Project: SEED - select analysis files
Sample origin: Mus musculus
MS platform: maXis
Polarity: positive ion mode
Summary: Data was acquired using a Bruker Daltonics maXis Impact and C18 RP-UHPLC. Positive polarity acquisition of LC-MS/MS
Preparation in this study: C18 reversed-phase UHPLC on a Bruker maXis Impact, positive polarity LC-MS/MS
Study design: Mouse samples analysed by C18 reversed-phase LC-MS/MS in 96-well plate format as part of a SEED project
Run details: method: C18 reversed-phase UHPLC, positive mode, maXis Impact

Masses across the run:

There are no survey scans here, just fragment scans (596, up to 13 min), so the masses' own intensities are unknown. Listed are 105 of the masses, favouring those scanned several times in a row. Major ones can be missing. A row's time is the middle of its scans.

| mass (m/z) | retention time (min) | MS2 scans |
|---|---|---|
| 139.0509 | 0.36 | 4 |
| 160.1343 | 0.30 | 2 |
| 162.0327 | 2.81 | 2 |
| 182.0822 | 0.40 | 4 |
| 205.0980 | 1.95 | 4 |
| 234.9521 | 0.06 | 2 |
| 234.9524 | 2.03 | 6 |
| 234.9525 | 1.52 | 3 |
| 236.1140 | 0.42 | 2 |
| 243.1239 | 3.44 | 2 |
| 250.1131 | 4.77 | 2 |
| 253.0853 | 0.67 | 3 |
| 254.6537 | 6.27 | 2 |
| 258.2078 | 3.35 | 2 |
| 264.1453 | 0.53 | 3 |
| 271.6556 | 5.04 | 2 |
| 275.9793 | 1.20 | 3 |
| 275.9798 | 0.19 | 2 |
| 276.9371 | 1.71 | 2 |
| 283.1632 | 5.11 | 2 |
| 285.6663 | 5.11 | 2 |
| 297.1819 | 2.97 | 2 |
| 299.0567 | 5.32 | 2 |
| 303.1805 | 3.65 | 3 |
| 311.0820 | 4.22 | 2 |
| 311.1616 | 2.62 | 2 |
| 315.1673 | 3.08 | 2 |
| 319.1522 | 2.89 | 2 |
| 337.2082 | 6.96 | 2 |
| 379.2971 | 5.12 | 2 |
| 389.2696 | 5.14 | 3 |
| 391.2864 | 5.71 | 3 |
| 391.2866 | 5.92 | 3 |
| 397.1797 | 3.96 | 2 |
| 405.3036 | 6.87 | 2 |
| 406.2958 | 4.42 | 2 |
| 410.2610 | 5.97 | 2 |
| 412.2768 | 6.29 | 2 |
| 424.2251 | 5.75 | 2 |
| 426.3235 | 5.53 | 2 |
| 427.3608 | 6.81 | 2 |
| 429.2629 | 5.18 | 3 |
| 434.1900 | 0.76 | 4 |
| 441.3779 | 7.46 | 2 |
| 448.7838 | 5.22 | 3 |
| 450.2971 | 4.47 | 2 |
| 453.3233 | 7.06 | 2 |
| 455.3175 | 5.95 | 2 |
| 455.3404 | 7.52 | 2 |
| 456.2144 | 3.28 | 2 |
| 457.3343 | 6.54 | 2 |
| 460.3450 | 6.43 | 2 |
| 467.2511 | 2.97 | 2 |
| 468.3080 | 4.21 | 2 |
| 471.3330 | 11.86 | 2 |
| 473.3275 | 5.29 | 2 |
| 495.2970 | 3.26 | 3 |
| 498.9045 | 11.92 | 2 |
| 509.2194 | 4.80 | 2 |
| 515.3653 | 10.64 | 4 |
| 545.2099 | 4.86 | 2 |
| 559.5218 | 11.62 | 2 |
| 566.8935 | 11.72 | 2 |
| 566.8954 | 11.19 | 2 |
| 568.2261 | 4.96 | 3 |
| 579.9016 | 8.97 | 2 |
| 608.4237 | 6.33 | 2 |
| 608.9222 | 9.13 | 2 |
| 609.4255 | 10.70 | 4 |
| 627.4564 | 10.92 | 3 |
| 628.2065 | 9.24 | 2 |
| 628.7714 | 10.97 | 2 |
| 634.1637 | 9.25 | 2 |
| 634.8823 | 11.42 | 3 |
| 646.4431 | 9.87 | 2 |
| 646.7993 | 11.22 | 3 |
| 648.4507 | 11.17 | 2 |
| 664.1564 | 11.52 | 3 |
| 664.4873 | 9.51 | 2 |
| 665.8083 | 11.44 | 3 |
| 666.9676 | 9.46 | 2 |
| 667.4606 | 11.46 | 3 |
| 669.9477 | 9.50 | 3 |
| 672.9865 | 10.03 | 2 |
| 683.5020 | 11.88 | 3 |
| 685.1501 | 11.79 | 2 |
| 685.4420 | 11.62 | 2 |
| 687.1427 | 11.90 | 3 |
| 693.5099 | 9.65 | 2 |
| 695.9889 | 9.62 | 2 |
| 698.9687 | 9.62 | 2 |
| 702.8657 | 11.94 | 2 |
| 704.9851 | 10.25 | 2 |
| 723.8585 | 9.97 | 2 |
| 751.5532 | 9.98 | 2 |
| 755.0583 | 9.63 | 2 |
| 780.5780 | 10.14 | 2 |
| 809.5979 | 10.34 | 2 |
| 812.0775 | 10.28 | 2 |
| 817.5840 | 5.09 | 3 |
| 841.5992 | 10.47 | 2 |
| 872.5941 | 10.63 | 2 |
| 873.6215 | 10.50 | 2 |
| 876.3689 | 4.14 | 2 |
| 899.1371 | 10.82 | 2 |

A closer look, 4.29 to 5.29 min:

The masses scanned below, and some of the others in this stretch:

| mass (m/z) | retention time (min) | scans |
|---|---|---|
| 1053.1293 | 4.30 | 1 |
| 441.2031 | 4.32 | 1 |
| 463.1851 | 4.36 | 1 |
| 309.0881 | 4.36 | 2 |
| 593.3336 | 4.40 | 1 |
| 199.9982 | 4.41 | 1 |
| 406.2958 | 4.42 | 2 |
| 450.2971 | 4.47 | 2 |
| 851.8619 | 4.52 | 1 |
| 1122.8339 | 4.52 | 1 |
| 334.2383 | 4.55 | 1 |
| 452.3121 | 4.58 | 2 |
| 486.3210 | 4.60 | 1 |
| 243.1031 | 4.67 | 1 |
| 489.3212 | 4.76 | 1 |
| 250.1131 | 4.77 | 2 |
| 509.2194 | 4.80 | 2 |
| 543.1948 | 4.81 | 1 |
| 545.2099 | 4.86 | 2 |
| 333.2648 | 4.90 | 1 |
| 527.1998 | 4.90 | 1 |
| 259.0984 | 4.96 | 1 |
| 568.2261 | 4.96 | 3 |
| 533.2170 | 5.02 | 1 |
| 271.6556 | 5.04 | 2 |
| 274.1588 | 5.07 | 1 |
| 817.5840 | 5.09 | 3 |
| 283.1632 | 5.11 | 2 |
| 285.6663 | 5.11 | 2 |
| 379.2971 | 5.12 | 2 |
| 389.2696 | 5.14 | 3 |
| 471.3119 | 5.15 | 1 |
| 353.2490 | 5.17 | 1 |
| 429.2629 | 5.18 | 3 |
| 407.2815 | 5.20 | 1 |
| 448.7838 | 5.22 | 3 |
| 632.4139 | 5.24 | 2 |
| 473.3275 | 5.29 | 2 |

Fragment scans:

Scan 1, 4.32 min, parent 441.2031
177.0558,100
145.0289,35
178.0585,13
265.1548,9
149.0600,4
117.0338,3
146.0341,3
Putatively Diferuloyl putrescine (C24H28N2O6, [M+H]+): COc1cc(C=CC(=O)NCCCCNC(=O)C=Cc2ccc(O)c(OC)c2)ccc1O No standard was run, so an isomer is possible. (Benzenoids > Phenols).
Annotated peaks:
  265.1548 = C14H21N2O3+
  177.0558 = C10H9O3+ feruloyl acylium
  149.0600 = C9H9O2+
  145.0289 = C9H5O2+
  117.0338 = C8H5O+

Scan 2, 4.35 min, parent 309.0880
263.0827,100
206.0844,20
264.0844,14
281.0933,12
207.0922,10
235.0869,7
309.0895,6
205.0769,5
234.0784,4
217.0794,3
[M+H]+ of C17H12N2O4, probably Flazin, O=C(O)c1cc2c([nH]c3ccccc32)c(-c2ccc(CO)o2)n1. Estimated probability 0.81. Class: Harmala alkaloids.
Candidates for C17H12N2O4 [M+H]+, with the chance of each:
  Flazin, O=C(O)c1cc2c([nH]c3ccccc32)c(-c2ccc(CO)o2)n1: 0.81
  not listed: 0.19
Annotated peaks:
  309.0895 = C17H13N2O4+ precursor
  281.0933 = C16H13N2O3+ loss of CO
  263.0827 = C16H11N2O2+ loss of CH2O2
  235.0869 = C15H11N2O+ loss of C2H2O3
  207.0922 = C14H11N2+
  206.0844 = C14H10N2+•
  205.0769 = C14H9N2+

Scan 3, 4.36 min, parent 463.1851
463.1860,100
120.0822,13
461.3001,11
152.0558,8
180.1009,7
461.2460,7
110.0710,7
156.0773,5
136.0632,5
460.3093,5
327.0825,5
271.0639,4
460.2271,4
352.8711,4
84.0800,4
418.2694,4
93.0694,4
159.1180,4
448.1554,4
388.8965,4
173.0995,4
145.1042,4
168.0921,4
Appears at about the same time as scan 1, and together they fit one molecule, C24H28N2O6, as [M+H]+ there and [M+Na]+ here. The ion is then C24H28N2NaO6+.

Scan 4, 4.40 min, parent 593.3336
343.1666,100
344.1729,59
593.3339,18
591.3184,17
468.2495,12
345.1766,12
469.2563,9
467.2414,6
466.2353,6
C33H45N4O6+; most likely C33H44N4O6 as [M+H]+. No structure assigned. Estimated probability 0.88. Class: Tetrapyrroles and derivatives.
Candidates for C33H44N4O6 [M+H]+, with the chance of each:
  CCC1=C(C)C(=O)NC1CC1=NC(=Cc2[nH]c(CC3NC(=O)C(CC)C3C)c(C)c2CCC(=O)O)C(CCC(=O)O)=C1C (in silico): 0.12
  CCC=C(C)C(Cc1[nH]c(C=C2N=C(CC3NC(=O)C(C)=C3CC)C(C)=C2CCC(=O)O)c(CCC(=O)O)c1C)NC=O: 0.04
  not listed: 0.84
Annotated peaks:
  593.3339 = C33H45N4O6+ precursor
  468.2495 = C26H34N3O5+
  466.2353 = C26H32N3O5+
  343.1666 = C19H23N2O4+

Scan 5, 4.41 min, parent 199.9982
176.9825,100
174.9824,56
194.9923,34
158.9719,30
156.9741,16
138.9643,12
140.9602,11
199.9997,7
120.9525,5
Reads as inorganic or metal-containing ion. Estimated probability 0.80.

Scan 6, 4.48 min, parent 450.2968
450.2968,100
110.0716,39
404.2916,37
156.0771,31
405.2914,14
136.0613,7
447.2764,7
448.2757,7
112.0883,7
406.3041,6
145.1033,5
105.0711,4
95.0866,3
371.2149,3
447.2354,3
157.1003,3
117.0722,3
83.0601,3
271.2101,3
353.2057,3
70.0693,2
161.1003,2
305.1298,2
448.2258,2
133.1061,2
C24H40N3O5+; most likely C24H39N3O5 as [M+H]+. No structure assigned. Estimated probability 0.77. Class: Carboxylic acids and derivatives.
Annotated peaks:
  450.2968 = C24H40N3O5+ precursor
  404.2916 = C23H38N3O3+ loss of CH2O2
  156.0771 = C6H10N3O2+
  136.0613 = C4H10NO4+
  112.0883 = C5H10N3+
  110.0716 = C5H8N3+
  105.0711 = C8H9+
  95.0866 = C7H11+
  83.0601 = C4H7N2+

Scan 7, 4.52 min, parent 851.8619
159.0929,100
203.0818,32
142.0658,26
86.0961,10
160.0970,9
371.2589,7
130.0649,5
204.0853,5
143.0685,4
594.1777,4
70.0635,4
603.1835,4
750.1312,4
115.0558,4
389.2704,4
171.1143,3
By mass alone: 142.0658 C10H8N+, 86.0961 C5H12N+.

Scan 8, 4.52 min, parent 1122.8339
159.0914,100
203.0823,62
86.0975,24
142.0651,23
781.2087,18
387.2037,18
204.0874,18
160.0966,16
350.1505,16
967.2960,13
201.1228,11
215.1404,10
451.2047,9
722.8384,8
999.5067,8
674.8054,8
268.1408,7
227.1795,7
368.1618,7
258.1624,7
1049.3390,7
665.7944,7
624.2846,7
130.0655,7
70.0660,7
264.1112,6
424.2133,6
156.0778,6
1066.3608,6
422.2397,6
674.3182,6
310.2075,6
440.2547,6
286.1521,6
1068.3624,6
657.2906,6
By mass alone: 130.0655 C9H8N+, 86.0975 C5H12N+, 70.0660 C4H8N+. Often a marker: 86.0975 (leucine or isoleucine immonium); isomers are possible.

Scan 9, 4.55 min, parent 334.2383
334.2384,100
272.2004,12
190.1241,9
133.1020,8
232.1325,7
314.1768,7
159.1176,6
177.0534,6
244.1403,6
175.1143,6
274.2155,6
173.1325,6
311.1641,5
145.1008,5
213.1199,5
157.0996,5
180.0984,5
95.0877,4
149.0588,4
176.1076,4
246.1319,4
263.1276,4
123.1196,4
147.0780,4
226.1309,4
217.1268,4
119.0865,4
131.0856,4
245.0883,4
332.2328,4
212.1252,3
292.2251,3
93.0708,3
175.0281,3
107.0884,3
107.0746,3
Tentative composition C20H32NO3+. A better scan would help confirm this.

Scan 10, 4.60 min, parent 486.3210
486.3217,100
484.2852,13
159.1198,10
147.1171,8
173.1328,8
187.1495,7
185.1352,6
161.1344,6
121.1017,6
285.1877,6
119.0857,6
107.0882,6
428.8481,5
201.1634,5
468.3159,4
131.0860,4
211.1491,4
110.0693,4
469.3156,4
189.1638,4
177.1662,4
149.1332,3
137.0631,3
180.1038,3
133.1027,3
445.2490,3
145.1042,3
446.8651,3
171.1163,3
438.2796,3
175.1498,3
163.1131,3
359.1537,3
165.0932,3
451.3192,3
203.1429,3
Tentative composition C29H44NO5+. A better scan would help confirm this.

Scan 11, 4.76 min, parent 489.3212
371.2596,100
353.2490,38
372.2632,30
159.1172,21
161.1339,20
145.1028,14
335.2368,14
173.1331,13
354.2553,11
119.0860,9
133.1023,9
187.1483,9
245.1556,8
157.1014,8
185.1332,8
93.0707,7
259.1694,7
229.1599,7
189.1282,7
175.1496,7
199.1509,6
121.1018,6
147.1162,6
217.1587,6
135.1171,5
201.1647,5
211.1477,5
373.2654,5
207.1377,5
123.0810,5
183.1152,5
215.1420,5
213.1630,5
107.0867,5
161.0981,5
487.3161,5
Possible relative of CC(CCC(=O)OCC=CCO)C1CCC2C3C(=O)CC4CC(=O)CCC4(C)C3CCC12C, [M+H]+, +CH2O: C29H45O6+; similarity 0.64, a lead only. Formula candidates: C27H46NaO6+ 0.17. By mass alone: 173.1331 C13H17+, 161.1339 C12H17+, 159.1172 C12H15+, 157.1014 C12H13+, 145.1028 C11H13+, 135.1171 C10H15+, 133.1023 C10H13+, 121.1018 C9H13+, 119.0860 C9H11+, 93.0707 C7H9+.

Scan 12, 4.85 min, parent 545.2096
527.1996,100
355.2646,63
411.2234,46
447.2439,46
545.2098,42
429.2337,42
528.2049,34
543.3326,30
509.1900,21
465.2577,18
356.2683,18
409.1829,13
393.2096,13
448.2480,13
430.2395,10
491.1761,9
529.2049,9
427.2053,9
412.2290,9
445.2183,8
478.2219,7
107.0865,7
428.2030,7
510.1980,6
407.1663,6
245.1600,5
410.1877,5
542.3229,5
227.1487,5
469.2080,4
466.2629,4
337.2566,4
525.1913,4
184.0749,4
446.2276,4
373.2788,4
Formula candidates: C26H33N4O7S+ 0.14. Losses from the precursor: H2O to 527.1996, 2 H2O to 509.1900. By mass alone: 107.0865 C8H11+.

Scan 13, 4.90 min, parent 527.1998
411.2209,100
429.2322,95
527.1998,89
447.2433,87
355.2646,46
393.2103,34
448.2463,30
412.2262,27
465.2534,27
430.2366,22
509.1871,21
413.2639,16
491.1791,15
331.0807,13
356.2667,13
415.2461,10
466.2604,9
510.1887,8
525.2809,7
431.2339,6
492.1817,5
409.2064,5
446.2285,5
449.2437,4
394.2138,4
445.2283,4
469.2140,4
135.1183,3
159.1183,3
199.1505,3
Formula candidates: C25H37O8P2+ 0.77. The first would be C25H36O8P2 as [M+H]+. Assuming C25H37O8P2+: peaks explained: 509.1871 C25H35O7P2+, 491.1791 C25H33O6P2+, 409.2064 C22H35O3P2+, 355.2646 C24H35O2+. Losses from the precursor: H2O to 509.1871, 2 H2O to 491.1791.

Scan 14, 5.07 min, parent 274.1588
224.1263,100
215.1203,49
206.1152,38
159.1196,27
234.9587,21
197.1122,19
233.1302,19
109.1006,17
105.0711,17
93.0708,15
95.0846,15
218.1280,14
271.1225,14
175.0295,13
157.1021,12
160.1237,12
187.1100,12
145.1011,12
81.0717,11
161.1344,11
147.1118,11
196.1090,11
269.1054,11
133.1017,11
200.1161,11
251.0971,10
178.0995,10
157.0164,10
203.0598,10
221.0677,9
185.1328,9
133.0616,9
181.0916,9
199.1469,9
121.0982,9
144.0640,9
By mass alone: 161.1344 C12H17+, 157.1021 C12H13+, 133.1017 C10H13+, 105.0711 C8H9+, 93.0708 C7H9+.

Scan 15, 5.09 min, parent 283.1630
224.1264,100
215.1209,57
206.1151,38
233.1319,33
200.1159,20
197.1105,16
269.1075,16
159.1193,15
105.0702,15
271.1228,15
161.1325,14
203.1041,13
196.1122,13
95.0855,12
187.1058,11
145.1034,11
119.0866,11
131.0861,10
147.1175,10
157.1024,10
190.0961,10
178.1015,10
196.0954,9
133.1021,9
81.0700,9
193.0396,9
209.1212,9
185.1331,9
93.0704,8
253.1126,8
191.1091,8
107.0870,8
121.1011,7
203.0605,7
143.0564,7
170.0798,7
By mass alone: 95.0855 C7H11+, 81.0700 C6H9+.

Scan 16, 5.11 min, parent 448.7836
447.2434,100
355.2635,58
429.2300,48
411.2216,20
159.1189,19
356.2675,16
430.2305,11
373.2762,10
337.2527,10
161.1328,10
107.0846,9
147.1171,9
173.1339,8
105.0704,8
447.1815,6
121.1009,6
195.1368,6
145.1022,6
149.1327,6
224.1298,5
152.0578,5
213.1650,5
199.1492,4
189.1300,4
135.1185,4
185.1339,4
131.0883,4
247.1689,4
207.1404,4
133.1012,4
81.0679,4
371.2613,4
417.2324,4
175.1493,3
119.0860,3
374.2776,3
By mass alone: 173.1339 C13H17+, 161.1328 C12H17+, 149.1327 C11H17+, 147.1171 C11H15+, 145.1022 C11H13+, 105.0704 C8H9+.

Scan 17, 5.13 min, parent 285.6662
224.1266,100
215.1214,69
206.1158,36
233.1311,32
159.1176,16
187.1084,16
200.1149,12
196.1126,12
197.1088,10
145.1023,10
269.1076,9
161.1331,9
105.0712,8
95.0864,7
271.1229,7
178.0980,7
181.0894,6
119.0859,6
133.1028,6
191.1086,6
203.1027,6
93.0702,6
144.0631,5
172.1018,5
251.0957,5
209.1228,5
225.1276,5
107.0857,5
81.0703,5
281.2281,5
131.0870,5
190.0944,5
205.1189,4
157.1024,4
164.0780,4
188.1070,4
Unknown.

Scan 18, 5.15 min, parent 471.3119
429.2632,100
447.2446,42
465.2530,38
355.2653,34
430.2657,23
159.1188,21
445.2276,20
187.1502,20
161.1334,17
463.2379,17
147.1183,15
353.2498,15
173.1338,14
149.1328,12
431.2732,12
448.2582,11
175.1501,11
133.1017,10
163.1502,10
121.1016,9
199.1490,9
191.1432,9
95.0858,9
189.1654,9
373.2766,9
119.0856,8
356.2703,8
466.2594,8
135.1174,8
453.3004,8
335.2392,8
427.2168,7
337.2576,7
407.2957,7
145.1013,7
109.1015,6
Tentative composition C29H43O5+. Estimated probability 0.69.
Annotated peaks:
  453.3004 = C29H41O4+ loss of H2O
  429.2632 = C26H37O5+ loss of C3H6
  407.2957 = C28H39O2+ loss of CH2O2 + H2O
  373.2766 = C24H37O3+ loss of C5H6O2
  355.2653 = C24H35O2+
  353.2498 = C24H33O2+
  335.2392 = C24H31O+
  199.1490 = C15H19+
  191.1432 = C13H19O+
  189.1654 = C14H21+
  187.1502 = C14H19+
  175.1501 = C13H19+
  173.1338 = C13H17+
  161.1334 = C12H17+
  159.1188 = C12H15+
  149.1328 = C11H17+
  147.1183 = C11H15+
  145.1013 = C11H13+
  135.1174 = C10H15+
  133.1017 = C10H13+
  121.1016 = C9H13+
  119.0856 = C9H11+
  109.1015 = C8H13+
  95.0858 = C7H11+

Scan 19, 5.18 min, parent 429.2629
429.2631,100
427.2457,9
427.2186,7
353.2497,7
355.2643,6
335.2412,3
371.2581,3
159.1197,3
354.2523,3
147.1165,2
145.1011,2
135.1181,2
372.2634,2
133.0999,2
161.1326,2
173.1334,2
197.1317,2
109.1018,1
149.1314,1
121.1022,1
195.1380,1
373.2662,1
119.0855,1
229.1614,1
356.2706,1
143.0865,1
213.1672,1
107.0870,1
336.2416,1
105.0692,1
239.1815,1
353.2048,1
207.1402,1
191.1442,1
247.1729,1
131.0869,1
C24H38NaO5+; most likely C24H38O5 as [M+Na]+. No structure assigned. Estimated probability 0.93. Class: Steroids and steroid derivatives.
Candidates for C24H38O5 [M+Na]+, with the chance of each:
  CC(CCC(=O)O)C1CCC2C3C(=O)C(O)C4CC(O)CCC4(C)C3CCC12C: 0.06
  CC(CCC(=O)O)C1CCC2C3C(=CC(O)C12C)C1(C)CCC(O)CC1CC3O: 0.05
  not listed: 0.89
Annotated peaks:
  429.2631 = C24H38NaO5+ precursor
  372.2634 = C22H37NaO3+•
  353.2497 = C24H33O2+
  239.1815 = C18H23+
  229.1614 = C16H21O+
  207.1402 = C13H19O2+
  191.1442 = C13H19O+
  173.1334 = C13H17+
  161.1326 = C12H17+
  145.1011 = C11H13+
  143.0865 = C11H11+
  135.1181 = C10H15+
  131.0869 = C10H11+
  121.1022 = C9H13+
  119.0855 = C9H11+
  109.1018 = C8H13+
  107.0870 = C8H11+

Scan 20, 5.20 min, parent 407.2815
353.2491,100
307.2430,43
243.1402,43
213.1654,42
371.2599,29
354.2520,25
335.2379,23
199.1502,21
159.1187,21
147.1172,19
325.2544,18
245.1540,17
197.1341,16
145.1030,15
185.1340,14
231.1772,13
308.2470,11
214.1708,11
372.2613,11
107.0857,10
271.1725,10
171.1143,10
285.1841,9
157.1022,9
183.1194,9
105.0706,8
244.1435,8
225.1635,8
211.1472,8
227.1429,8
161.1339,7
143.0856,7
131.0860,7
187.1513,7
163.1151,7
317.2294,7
Comes out with scan 19, and together they fit one molecule, C24H38O5, as [M+Na]+ there and [M+H]+ here. Putatively 3-alpha-7-beta-12-keto (C24H38O5, [M+H]+): CC(CCC(=O)O)C1CCC2C3C(O)CC4CC(O)CCC4(C)C3CC(=O)C12C. Compound class: Lipids and lipid-like molecules / Steroids and steroid derivatives.
Annotated peaks:
  371.2599 = C24H35O3+ loss of 2 H2O
  353.2491 = C24H33O2+ loss of 3 H2O
  335.2379 = C24H31O+
  325.2544 = C23H33O+
  317.2294 = C24H29+
  307.2430 = C23H31+
  245.1540 = C16H21O2+
  231.1772 = C16H23O+
  213.1654 = C16H21+
  199.1502 = C15H19+
  197.1341 = C15H17+
  185.1340 = C14H17+
  161.1339 = C12H17+
  159.1187 = C12H15+
  157.1022 = C12H13+
  147.1172 = C11H15+
  145.1030 = C11H13+
  143.0856 = C11H11+
  131.0860 = C10H11+
  107.0857 = C8H11+
  105.0706 = C8H9+

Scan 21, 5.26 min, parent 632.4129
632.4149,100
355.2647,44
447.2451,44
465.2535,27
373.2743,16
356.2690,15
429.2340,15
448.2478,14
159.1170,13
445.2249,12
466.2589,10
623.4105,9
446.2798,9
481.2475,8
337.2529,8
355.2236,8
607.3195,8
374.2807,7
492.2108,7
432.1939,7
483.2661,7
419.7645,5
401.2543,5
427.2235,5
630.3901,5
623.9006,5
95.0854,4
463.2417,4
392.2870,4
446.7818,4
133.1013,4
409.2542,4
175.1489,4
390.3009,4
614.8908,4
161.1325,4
By mass alone: 159.1170 C12H15+, 133.1013 C10H13+, 95.0854 C7H11+.

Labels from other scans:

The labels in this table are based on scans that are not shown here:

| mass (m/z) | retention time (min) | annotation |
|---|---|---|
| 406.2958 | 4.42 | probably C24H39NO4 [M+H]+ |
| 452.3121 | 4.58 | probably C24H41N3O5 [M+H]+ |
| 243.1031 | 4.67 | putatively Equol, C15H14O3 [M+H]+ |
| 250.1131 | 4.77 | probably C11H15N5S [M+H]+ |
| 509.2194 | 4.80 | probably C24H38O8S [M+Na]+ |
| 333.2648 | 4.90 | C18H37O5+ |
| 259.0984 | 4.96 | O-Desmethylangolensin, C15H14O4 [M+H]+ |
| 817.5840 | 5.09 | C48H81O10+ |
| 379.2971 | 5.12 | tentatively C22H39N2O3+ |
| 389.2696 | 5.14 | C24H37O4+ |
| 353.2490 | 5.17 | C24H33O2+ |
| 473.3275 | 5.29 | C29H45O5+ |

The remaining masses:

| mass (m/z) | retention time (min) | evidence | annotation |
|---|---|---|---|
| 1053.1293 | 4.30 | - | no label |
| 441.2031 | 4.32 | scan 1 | putatively Diferuloyl putrescine, C24H28N2O6 [M+H]+ |
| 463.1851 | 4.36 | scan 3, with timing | probably [M+Na]+ of the molecule that gives 441.2031 (putatively Diferuloyl putrescine) |
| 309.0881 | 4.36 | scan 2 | likely Flazin, C17H12N2O4 [M+H]+ |
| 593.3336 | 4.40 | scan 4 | probably C33H44N4O6 [M+H]+ |
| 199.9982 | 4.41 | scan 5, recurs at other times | probably an inorganic or metal-containing ion (perhaps background, or a peak's tail) |
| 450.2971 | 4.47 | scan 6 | probably C24H39N3O5 [M+H]+ |
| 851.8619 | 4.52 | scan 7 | no label |
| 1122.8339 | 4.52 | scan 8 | no label |
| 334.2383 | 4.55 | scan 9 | tentatively C20H32NO3+ |
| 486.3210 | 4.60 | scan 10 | tentatively C29H44NO5+ |
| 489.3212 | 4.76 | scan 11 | no label |
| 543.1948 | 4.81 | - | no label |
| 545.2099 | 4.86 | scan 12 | no label |
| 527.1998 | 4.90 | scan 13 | no label |
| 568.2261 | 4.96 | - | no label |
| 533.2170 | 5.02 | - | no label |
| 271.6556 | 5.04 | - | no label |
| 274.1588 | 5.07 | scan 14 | no label |
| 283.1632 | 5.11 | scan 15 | no label |
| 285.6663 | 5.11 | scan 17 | no label |
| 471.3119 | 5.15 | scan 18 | tentatively C29H43O5+ |
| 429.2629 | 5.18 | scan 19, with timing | probably [M+Na]+ of the molecule that gives 407.2815 (putatively 3-alpha-7-beta-12-keto) |
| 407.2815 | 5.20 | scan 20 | putatively 3-alpha-7-beta-12-keto, C24H38O5 [M+H]+ |
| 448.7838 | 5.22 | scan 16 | no label |
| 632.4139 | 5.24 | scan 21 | no label |

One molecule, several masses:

- At 4.32 min, 2 masses probably come from one molecule, putatively Diferuloyl putrescine (C24H28N2O6): 441.2031 [M+H]+ and 463.1851 [M+Na]+.
- At 5.20 min, 2 masses probably come from one molecule, putatively 3-alpha-7-beta-12-keto (C24H38O5): 407.2815 [M+H]+ and 429.2629 [M+Na]+.